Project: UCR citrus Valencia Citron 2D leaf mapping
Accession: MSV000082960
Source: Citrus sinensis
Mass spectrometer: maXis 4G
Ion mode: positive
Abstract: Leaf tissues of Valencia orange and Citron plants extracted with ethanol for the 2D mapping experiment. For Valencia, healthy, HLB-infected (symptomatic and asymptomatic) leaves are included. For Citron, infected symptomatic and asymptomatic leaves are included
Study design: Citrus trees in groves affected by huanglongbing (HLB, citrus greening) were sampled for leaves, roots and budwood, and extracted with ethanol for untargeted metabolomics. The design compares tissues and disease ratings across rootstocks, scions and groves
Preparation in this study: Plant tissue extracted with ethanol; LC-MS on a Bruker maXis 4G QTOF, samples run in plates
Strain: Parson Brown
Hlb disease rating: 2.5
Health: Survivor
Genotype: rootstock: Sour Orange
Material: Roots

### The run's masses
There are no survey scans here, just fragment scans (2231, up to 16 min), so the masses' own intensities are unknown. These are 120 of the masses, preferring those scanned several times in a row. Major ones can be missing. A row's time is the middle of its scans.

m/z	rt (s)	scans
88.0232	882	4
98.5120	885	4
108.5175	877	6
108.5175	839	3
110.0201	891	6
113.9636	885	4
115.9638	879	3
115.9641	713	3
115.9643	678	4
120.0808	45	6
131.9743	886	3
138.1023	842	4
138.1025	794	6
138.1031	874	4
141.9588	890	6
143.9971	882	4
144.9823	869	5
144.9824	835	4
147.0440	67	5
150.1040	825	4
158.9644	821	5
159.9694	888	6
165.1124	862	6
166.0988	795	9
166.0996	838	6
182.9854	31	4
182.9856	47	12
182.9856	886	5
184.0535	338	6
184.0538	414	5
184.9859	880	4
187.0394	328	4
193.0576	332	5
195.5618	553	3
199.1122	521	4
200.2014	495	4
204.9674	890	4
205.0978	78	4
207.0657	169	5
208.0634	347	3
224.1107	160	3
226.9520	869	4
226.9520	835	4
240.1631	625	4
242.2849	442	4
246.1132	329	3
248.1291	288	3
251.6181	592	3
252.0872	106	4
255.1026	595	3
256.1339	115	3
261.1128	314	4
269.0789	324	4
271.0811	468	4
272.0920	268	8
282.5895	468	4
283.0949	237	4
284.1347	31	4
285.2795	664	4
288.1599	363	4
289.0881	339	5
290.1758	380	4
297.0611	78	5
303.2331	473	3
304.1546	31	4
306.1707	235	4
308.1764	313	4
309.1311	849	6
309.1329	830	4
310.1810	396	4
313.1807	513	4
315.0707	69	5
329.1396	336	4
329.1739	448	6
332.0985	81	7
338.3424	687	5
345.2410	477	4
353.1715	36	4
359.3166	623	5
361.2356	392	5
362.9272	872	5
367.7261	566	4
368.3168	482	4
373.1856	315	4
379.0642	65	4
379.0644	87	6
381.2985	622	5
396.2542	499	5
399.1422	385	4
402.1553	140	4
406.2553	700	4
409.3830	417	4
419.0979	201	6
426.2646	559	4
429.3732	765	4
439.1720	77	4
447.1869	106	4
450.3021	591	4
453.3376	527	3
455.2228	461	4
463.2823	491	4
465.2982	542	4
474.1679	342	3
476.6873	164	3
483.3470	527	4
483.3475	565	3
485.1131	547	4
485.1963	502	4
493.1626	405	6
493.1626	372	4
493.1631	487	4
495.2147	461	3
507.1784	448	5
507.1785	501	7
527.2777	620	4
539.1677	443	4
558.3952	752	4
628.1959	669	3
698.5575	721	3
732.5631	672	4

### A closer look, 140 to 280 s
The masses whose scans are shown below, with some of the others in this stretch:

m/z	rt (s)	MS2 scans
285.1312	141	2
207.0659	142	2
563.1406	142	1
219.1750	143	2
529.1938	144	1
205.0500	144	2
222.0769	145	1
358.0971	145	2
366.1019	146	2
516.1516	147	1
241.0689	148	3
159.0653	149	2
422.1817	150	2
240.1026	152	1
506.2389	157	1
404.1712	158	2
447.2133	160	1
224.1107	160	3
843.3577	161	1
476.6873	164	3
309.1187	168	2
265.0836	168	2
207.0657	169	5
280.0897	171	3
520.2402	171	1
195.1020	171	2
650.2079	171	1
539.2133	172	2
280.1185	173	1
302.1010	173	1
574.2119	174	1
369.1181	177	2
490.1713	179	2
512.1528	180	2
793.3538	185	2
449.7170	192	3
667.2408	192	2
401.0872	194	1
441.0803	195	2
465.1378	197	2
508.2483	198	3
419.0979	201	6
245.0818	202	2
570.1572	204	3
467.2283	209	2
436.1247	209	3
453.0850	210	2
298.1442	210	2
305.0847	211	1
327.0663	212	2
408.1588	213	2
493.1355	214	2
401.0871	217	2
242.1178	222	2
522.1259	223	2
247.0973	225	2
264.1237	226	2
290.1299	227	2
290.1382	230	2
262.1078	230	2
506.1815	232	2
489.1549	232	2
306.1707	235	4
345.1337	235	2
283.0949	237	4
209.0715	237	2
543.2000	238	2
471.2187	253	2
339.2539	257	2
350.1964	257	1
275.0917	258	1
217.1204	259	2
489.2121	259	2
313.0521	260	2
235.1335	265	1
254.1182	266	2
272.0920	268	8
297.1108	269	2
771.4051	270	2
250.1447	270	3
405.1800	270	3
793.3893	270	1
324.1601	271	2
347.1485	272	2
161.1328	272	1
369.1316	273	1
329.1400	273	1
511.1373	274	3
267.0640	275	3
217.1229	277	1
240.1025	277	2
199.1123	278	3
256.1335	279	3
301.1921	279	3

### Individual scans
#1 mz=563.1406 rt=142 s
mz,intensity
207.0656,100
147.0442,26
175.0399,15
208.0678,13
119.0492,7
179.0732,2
Ion formula C26H27O14+; adduct and structure open.
Peak formulas, by exact mass:
  119.0492 = C8H7O+
  147.0442 = C9H7O2+
  175.0399 = C10H7O3+
  207.0656 = C11H11O4+

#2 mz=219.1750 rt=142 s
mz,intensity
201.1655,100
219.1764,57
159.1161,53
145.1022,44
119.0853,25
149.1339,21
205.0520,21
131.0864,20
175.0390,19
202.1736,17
Ion formula C15H23O+; adduct and structure open.
Peak formulas, by exact mass:
  119.0853 = C9H11+
  131.0864 = C10H11+ (C5H12O lost)
  145.1022 = C11H13+ (C4H10O lost)
  149.1339 = C11H17+ (C4H6O lost)
  159.1161 = C12H15+ (C3H8O lost)
  201.1655 = C15H21+ (H2O lost)
  219.1764 = C15H23O+ precursor

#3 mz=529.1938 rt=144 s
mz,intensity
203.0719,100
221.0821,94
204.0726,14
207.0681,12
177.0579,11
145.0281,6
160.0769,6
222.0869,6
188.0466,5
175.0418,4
Best ion formula, uncertain: C24H33O13+.
Peak formulas, by exact mass:
  145.0281 = C9H5O2+
  203.0719 = C12H11O3+
  221.0821 = C12H13O4+

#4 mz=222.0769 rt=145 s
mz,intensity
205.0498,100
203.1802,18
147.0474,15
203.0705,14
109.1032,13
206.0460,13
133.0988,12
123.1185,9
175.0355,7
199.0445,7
Best ion formula, uncertain: C11H12NO4+.
Peak formulas, by exact mass:
  205.0498 = C11H9O4+ (NH3 lost)
  206.0460 = C10H8NO4+ (CH4 lost)

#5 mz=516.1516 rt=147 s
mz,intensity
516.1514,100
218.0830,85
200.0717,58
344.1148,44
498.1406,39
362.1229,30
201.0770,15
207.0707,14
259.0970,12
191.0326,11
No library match. Candidate ion formulas, none certain: C17H30N3O13S+ 0.11. Mass differences fit H2O to 498.1406.

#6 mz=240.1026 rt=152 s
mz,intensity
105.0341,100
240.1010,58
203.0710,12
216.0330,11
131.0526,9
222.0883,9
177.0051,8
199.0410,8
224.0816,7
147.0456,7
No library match. Candidate ion formulas, none certain: C15H14NO2+ 0.32.

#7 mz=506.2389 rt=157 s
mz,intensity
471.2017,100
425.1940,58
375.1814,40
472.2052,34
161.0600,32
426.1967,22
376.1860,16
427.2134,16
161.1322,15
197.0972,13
C26H36NO9+; most likely C26H32O9 as [M+NH4]+. No structure assigned.
Peak formulas, by exact mass:
  161.0600 = C10H9O2+
  161.1322 = C12H17+
  197.0972 = C14H13O+
  375.1814 = C21H27O6+
  425.1940 = C25H29O6+
  427.2134 = C25H31O6+ (CH5NO3 lost)
  471.2017 = C26H31O8+ (H2O + NH3 lost)
Possible structures for C26H32O9 [M+NH4]+ (probability):
  Limonoate A-ring-lactone, CC1(C)OC2CC(=O)OCC23C1CC(=O)C1(C)C3CCC(C)(C(O)c2ccoc2)C12OC2C(=O)O, p=7%
  CC1(C)OC(=O)CC(O)C2(C)C1CC(=O)C1(C)C2C(O)CC2(C)C(c3ccoc3)OC(=O)C3OC321, p=4%
  none of these, p=89%

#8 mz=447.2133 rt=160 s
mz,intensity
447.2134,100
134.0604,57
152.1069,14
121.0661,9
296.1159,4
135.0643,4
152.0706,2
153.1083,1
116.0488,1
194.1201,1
C23H31N2O7+; most likely C23H30N2O7 as [M+H]+. No structure assigned. Likely class: Benzene and substituted derivatives.
Peak formulas, by exact mass:
  121.0661 = C8H9O+
  134.0604 = C8H8NO+
  152.0706 = C8H10NO2+
  152.1069 = C9H14NO+
  296.1159 = C14H18NO6+
  447.2134 = C23H31N2O7+ precursor
Possible structures for C23H30N2O7 [M+H]+ (probability):
  CNCCc1ccc(OC2OC(COC(=O)c3ccccc3NC)C(O)C(O)C2O)cc1 (in silico), p=18%
  none of these, p=82%

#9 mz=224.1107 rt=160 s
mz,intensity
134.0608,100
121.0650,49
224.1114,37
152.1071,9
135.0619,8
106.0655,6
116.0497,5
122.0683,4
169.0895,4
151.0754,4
Ion formula C12H18NOS+; adduct and structure open.
Peak formulas, by exact mass:
  106.0655 = C7H8N+
  116.0497 = C8H6N+
  121.0650 = C8H9O+
  134.0608 = C8H8NO+ (C4H10S lost)
  152.1071 = C9H14NO+ (C3H4S lost)
  224.1114 = C12H18NOS+ precursor
Possible structures for C12H17NOS [M+H]+ (probability):
  S-butyl 2-(methylamino)benzenecarbothioate, CCCCSC(=O)c1ccccc1NC, p=12%
  none of these, p=88%

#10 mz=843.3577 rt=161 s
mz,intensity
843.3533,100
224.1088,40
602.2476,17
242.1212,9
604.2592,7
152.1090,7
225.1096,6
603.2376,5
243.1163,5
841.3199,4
Best ion formula, uncertain: C42H55N2O16+. Another ion of the same compound would help confirm this.
Peak formulas, by exact mass:
  152.1090 = C9H14NO+
  224.1088 = C15H14NO+
  243.1163 = C19H15+
  602.2476 = C27H40NO14+
  843.3533 = C42H55N2O16+ precursor

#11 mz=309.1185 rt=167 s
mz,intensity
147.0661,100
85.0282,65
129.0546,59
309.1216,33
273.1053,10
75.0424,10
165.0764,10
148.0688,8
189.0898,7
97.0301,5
C12H21O9+; most likely C12H20O9 as [M+H]+. No structure assigned.
Peak formulas, by exact mass:
  85.0282 = C4H5O2+
  97.0301 = C5H5O2+
  129.0546 = C6H9O3+
  147.0661 = C6H11O4+
  165.0764 = C6H13O5+
  309.1216 = C12H21O9+ precursor
Possible structures (probability):
  OCC1OC(OC2C3COC2C(O)CO3)C(O)C(O)C1O as [M+H]+, p=9%
  Robinose, CC1OC(OCC2OC(O)C(O)C(O)C2O)C(O)C(O)C1O as [M+H-H2O]+, p=6%
  CC1OC(OC2C(O)C(CO)OC2(O)CO)C(O)C(O)C1O as [M+H-H2O]+, p=4%
  none of these, p=81%

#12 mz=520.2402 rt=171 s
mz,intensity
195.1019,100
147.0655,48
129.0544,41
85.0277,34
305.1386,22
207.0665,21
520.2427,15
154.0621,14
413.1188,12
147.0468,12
[M+NH4]+ of C23H34O12; a weak lead is C=CCc1cc(OC)c(OC2OC(COC3OC(C)C(O)C(O)C3O)C(O)C(O)C2O)c(OC)c1 or something close to it.
Peak formulas, by exact mass:
  85.0277 = C4H5O2+
  129.0544 = C6H9O3+
  147.0655 = C6H11O4+
  195.1019 = C11H15O3+
  207.0665 = C11H11O4+
  520.2427 = C23H38NO12+ precursor
Possible structures for C23H34O12 [M+NH4]+ (probability):
  C=CCc1cc(OC)c(OC2OC(COC3OC(C)C(O)C(O)C3O)C(O)C(O)C2O)c(OC)c1, p=37%
  none of these, p=63%

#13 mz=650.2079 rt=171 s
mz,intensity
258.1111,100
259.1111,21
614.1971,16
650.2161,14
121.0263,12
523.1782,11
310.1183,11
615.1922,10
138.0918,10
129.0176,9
Ion formula C28H37NNaO15+; adduct and structure open. Another ion of the same compound would help confirm this.
Peak formulas, by exact mass:
  121.0263 = C5H6NaO2+
  138.0918 = C8H12NO+

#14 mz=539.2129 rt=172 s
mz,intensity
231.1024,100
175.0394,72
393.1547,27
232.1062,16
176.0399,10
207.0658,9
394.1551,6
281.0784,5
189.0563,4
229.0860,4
C26H35O12+; most likely C26H34O12 as [M+H]+. No structure assigned. Likely class: Coumarins and derivatives.
Peak formulas, by exact mass:
  175.0394 = C10H7O3+
  189.0563 = C11H9O3+
  207.0658 = C11H11O4+
  229.0860 = C14H13O3+
  231.1024 = C14H15O3+
  393.1547 = C20H25O8+
Possible structures for C26H34O12 [M+H]+ (probability):
  CC(C)=CCc1c(OC2OC(COC3OC(C)C(O)C(O)C3O)C(O)C(O)C2O)ccc2ccc(=O)oc12 (in silico), p=18%
  none of these, p=82%

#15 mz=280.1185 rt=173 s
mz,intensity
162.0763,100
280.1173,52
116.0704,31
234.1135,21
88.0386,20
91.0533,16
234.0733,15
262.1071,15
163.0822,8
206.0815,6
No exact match. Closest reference: N-Phenylacetylglutamic acid, O=C(O)CCC(NC(=O)Cc1ccccc1)C(=O)O ([M+H]+ 266.1023), shifted by +14.0157 (+CH2). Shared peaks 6, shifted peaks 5. Formula C14H17NO5, [M+H]+. Treat the relationship as a lead only.
Peak formulas, by exact mass:
  88.0386 = C3H6NO2+
  91.0533 = C7H7+
  116.0704 = C5H10NO2+
  162.0763 = C6H12NO4+
  206.0815 = C11H12NO3+ (C3H6O2 lost)
  234.1135 = C13H16NO3+ (CH2O2 lost)
  262.1071 = C14H16NO4+ (H2O lost)
  280.1173 = C14H18NO5+ precursor

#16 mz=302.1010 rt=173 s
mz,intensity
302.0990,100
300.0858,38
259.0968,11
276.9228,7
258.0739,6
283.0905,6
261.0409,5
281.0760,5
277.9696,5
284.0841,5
Appears at about the same time as scan 15, and together they fit one molecule, C14H17NO5, as [M+H]+ there and [M+Na]+ here. So this ion is probably C14H17NNaO5+.

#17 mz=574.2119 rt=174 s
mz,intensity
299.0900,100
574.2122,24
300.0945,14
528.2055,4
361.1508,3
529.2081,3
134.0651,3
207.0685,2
Best ion formula, uncertain: C25H36NO14+.
Peak formulas, by exact mass:
  299.0900 = C17H15O5+
  574.2122 = C25H36NO14+ precursor

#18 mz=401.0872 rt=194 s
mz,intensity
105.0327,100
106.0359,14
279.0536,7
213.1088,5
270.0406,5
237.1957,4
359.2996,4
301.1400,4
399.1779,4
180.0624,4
Ion formula C20H17O9+; adduct and structure open. Another ion of the same compound would help confirm this.
Peak formulas, by exact mass:
  105.0327 = C7H5O+

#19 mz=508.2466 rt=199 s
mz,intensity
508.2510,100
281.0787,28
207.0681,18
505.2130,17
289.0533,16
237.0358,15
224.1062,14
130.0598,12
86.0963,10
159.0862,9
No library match. Formula: undetermined. By mass alone: 86.0963 C5H12N+. Commonly read as 86.0963 (leucine or isoleucine immonium), though other structures fit.

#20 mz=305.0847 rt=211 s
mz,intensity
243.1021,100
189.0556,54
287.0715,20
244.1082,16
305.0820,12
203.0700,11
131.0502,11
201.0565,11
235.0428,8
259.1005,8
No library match. Candidate ion formulas, none certain: C16H17O4S+ 0.55. Under C16H17O4S+: assigned product ions: 243.1021 C15H15O3+, 235.0428 C12H11O3S+, 203.0700 C12H11O3+, 201.0565 C12H9O3+, 189.0556 C11H9O3+, 131.0502 C9H7O+.

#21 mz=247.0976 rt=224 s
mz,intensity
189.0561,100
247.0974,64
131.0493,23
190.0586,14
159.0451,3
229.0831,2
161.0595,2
Ion formula C14H15O4+; adduct and structure open. Likely class: Coumarins and derivatives.
Peak formulas, by exact mass:
  131.0493 = C9H7O+
  189.0561 = C11H9O3+ (C3H6O lost)
  247.0974 = C14H15O4+ precursor

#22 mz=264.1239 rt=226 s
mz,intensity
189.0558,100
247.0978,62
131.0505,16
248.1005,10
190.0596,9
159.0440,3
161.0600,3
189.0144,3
C14H18NO4+; most likely C14H14O4 as [M+NH4]+. No structure assigned. Likely class: Coumarins and derivatives.
Peak formulas, by exact mass:
  131.0505 = C9H7O+
  189.0558 = C11H9O3+ (C3H9NO lost)
  247.0978 = C14H15O4+ (NH3 lost)
Possible structures for C14H14O4 [M+NH4]+ (probability):
  7-methoxy-8-(3-oxobutyl)chromen-2-one, COc1ccc2ccc(=O)oc2c1CCC(C)=O, p=46%
  none of these, p=54%

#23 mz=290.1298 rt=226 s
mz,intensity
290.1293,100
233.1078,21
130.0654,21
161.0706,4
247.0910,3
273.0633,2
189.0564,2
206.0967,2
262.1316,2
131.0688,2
C18H16N3O+; most likely C18H15N3O as [M+H]+. No structure assigned.
Peak formulas, by exact mass:
  130.0654 = C9H8N+
  161.0706 = C9H9N2O+
  206.0967 = C15H12N+ (C3H4N2O lost)
  233.1078 = C16H13N2+ (C2H3NO lost)
  290.1293 = C18H16N3O+ precursor

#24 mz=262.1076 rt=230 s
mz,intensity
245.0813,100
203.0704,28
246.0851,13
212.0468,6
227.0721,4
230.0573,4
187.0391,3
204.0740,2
Ion formula C14H16NO4+; adduct and structure open.
Peak formulas, by exact mass:
  203.0704 = C12H11O3+ (C2H5NO lost)
  227.0721 = C14H11O3+ (H2O + NH3 lost)
  245.0813 = C14H13O4+ (NH3 lost)

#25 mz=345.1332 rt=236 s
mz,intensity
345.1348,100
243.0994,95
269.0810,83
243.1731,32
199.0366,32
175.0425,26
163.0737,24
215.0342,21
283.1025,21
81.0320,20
Best ion formula, uncertain: C19H21O6+. This scan alone may not settle the call.

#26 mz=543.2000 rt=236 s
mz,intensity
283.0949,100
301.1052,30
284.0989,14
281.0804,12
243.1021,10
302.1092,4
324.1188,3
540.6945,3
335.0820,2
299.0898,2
Ion formula C30H32NaO8+; adduct and structure open.
Peak formulas, by exact mass:
  301.1052 = C15H18NaO5+

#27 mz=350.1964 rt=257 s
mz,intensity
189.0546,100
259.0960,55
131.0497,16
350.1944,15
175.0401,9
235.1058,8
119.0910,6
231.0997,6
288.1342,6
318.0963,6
Best ion formula, uncertain: C19H28NO5+. This scan alone may not settle the call.
Peak formulas, by exact mass:
  131.0497 = C9H7O+
  175.0401 = C10H7O3+
  189.0546 = C11H9O3+
  350.1944 = C19H28NO5+ precursor

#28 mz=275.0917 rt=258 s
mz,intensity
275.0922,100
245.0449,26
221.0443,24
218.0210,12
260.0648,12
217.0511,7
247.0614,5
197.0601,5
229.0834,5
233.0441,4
Ion formula C15H15O5+; adduct and structure open.
Peak formulas, by exact mass:
  197.0601 = C13H9O2+ (C2H6O3 lost)
  217.0511 = C12H9O4+ (C3H6O lost)
  221.0443 = C11H9O5+ (C4H6 lost)
  233.0441 = C12H9O5+ (C3H6 lost)
  245.0449 = C13H9O5+ (C2H6 lost)
  247.0614 = C13H11O5+ (C2H4 lost)
  275.0922 = C15H15O5+ precursor
Possible structures for C15H14O5 [M+H]+ (probability):
  6-hydroxy-5-methoxy-2,2-dimethylpyrano[3,2-g]chromen-8-one, COc1c2c(cc3oc(=O)cc(O)c13)OC(C)(C)C=C2, p=14%
  none of these, p=86%

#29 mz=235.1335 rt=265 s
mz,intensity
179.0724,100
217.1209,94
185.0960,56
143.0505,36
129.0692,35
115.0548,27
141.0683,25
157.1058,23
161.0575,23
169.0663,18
Ion formula C14H19O3+; adduct and structure open.

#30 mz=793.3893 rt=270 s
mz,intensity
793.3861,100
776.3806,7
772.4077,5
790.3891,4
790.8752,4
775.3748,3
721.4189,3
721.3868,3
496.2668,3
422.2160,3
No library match. Formula: undetermined.

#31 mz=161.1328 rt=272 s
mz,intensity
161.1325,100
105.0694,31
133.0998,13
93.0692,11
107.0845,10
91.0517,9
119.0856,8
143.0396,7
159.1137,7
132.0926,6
Ion formula C12H17+; adduct and structure open.
Peak formulas, by exact mass:
  93.0692 = C7H9+ (C5H8 lost)
  105.0694 = C8H9+ (C4H8 lost)
  107.0845 = C8H11+ (C4H6 lost)
  119.0856 = C9H11+ (C3H6 lost)
  161.1325 = C12H17+ precursor

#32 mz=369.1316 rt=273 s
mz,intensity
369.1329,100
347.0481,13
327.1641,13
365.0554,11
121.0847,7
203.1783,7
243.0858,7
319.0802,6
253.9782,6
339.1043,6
Best ion formula, uncertain: C19H22NaO6+. Another ion of the same compound would help confirm this.

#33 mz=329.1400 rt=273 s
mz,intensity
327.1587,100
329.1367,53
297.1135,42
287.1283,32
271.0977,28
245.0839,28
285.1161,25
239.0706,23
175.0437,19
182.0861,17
Best ion formula, uncertain: C19H21O5+. This scan alone may not settle the call. Some main peaks are unassigned, so the spectrum may be mixed.

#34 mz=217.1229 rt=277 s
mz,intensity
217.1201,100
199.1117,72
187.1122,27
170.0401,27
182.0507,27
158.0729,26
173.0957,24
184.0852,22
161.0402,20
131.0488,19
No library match. Formula: undetermined. Mass differences fit H2O to 199.1117, CH2O to 187.1122.

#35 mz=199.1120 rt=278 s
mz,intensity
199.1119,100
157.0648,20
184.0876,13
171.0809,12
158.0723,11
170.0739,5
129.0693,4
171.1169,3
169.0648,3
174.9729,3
Ion formula C14H15O+; adduct and structure open.
Peak formulas, by exact mass:
  129.0693 = C10H9+ (C4H6O lost)
  157.0648 = C11H9O+ (C3H6 lost)
  169.0648 = C12H9O+ (C2H6 lost)
  171.0809 = C12H11O+ (C2H4 lost)
  171.1169 = C13H15+ (CO lost)
  199.1119 = C14H15O+ precursor

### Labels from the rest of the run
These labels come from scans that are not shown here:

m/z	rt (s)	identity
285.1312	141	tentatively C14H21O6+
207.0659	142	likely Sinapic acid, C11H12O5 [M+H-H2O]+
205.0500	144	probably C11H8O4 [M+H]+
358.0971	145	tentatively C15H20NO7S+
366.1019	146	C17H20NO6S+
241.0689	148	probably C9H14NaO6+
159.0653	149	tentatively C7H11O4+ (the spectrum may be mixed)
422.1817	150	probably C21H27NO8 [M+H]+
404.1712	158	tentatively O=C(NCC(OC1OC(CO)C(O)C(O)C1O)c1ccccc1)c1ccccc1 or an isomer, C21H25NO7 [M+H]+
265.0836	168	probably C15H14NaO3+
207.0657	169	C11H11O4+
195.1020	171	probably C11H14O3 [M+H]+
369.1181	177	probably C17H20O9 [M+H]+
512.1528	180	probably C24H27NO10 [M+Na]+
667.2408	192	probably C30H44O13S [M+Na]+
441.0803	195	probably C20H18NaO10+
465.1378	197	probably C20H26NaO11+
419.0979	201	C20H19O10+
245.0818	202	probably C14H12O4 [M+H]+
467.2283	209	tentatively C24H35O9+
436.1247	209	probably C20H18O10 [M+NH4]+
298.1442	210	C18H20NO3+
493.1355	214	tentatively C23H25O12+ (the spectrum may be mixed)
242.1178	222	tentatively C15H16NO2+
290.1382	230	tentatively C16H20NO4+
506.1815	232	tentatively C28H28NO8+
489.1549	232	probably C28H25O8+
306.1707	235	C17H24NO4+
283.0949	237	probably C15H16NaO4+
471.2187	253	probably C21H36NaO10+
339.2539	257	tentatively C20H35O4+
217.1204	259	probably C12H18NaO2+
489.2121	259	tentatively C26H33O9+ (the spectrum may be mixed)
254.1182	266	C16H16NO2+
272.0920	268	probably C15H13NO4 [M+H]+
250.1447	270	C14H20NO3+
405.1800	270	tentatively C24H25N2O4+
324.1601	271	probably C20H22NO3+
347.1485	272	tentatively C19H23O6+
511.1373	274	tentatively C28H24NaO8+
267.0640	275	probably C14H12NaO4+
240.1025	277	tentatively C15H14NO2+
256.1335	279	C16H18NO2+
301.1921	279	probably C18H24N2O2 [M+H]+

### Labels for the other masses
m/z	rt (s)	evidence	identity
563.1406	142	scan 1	C26H27O14+
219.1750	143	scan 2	C15H23O+
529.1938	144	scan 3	tentatively C24H33O13+
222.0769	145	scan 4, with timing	probably [M+NH4]+ of the molecule that gives 205.0500 (C11H8O4)
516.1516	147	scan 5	unlabelled
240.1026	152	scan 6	unlabelled
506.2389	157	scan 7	probably C26H32O9 [M+NH4]+
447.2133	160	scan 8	probably C23H30N2O7 [M+H]+
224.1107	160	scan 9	C12H18NOS+
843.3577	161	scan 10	tentatively C42H55N2O16+
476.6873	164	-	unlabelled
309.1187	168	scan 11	probably C12H20O9 [M+H]+
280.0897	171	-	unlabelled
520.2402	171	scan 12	tentatively C=CCc1cc(OC)c(OC2OC(COC3OC(C)C(O)C(O)C3O)C(O)C(O)C2O)c(OC)c1 or an isomer, C23H34O12 [M+NH4]+
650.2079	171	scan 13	probably C28H37NNaO15+
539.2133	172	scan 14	probably C26H34O12 [M+H]+
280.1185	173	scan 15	probably C14H17NO5 [M+H]+
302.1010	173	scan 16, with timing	probably [M+Na]+ of the molecule that gives 280.1185 (C14H17NO5)
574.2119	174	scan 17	tentatively C25H36NO14+
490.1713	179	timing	probably [M+H]+ of the molecule that gives 512.1528 (C24H27NO10)
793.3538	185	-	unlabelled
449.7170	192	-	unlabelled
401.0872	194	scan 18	probably C20H17O9+
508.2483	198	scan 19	unlabelled
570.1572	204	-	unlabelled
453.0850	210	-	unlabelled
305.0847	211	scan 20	unlabelled
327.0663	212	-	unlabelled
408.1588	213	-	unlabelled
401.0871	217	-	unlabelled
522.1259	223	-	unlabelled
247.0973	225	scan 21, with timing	probably [M+H]+ of the molecule that gives 264.1237 (C14H14O4)
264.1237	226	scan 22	probably C14H14O4 [M+NH4]+
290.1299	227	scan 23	probably C18H15N3O [M+H]+
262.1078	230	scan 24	C14H16NO4+
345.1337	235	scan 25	tentatively C19H21O6+
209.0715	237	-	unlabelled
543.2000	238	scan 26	C30H32NaO8+
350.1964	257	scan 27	tentatively C19H28NO5+
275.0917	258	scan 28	C15H15O5+
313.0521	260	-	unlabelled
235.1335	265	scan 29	probably C14H19O3+
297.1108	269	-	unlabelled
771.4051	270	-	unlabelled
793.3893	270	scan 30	unlabelled
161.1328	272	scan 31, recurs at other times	C12H17+ (perhaps background, or a peak's tail)
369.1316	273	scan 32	tentatively C19H22NaO6+
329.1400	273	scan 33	tentatively C19H21O5+ (the spectrum may be mixed)
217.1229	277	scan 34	unlabelled
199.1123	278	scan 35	C14H15O+

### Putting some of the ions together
- At 144 s, 2 masses probably come from one molecule, C11H8O4: 205.0500 [M+H]+ and 222.0769 [M+NH4]+.
- At 173 s, 2 masses probably come from one molecule, C14H17NO5: 280.1185 [M+H]+ and 302.1010 [M+Na]+.
- At 180 s, 2 masses probably come from one molecule, C24H27NO10: 512.1528 [M+Na]+ and 490.1713 [M+H]+.
- At 226 s, 2 masses probably come from one molecule, C14H14O4: 264.1237 [M+NH4]+ and 247.0973 [M+H]+.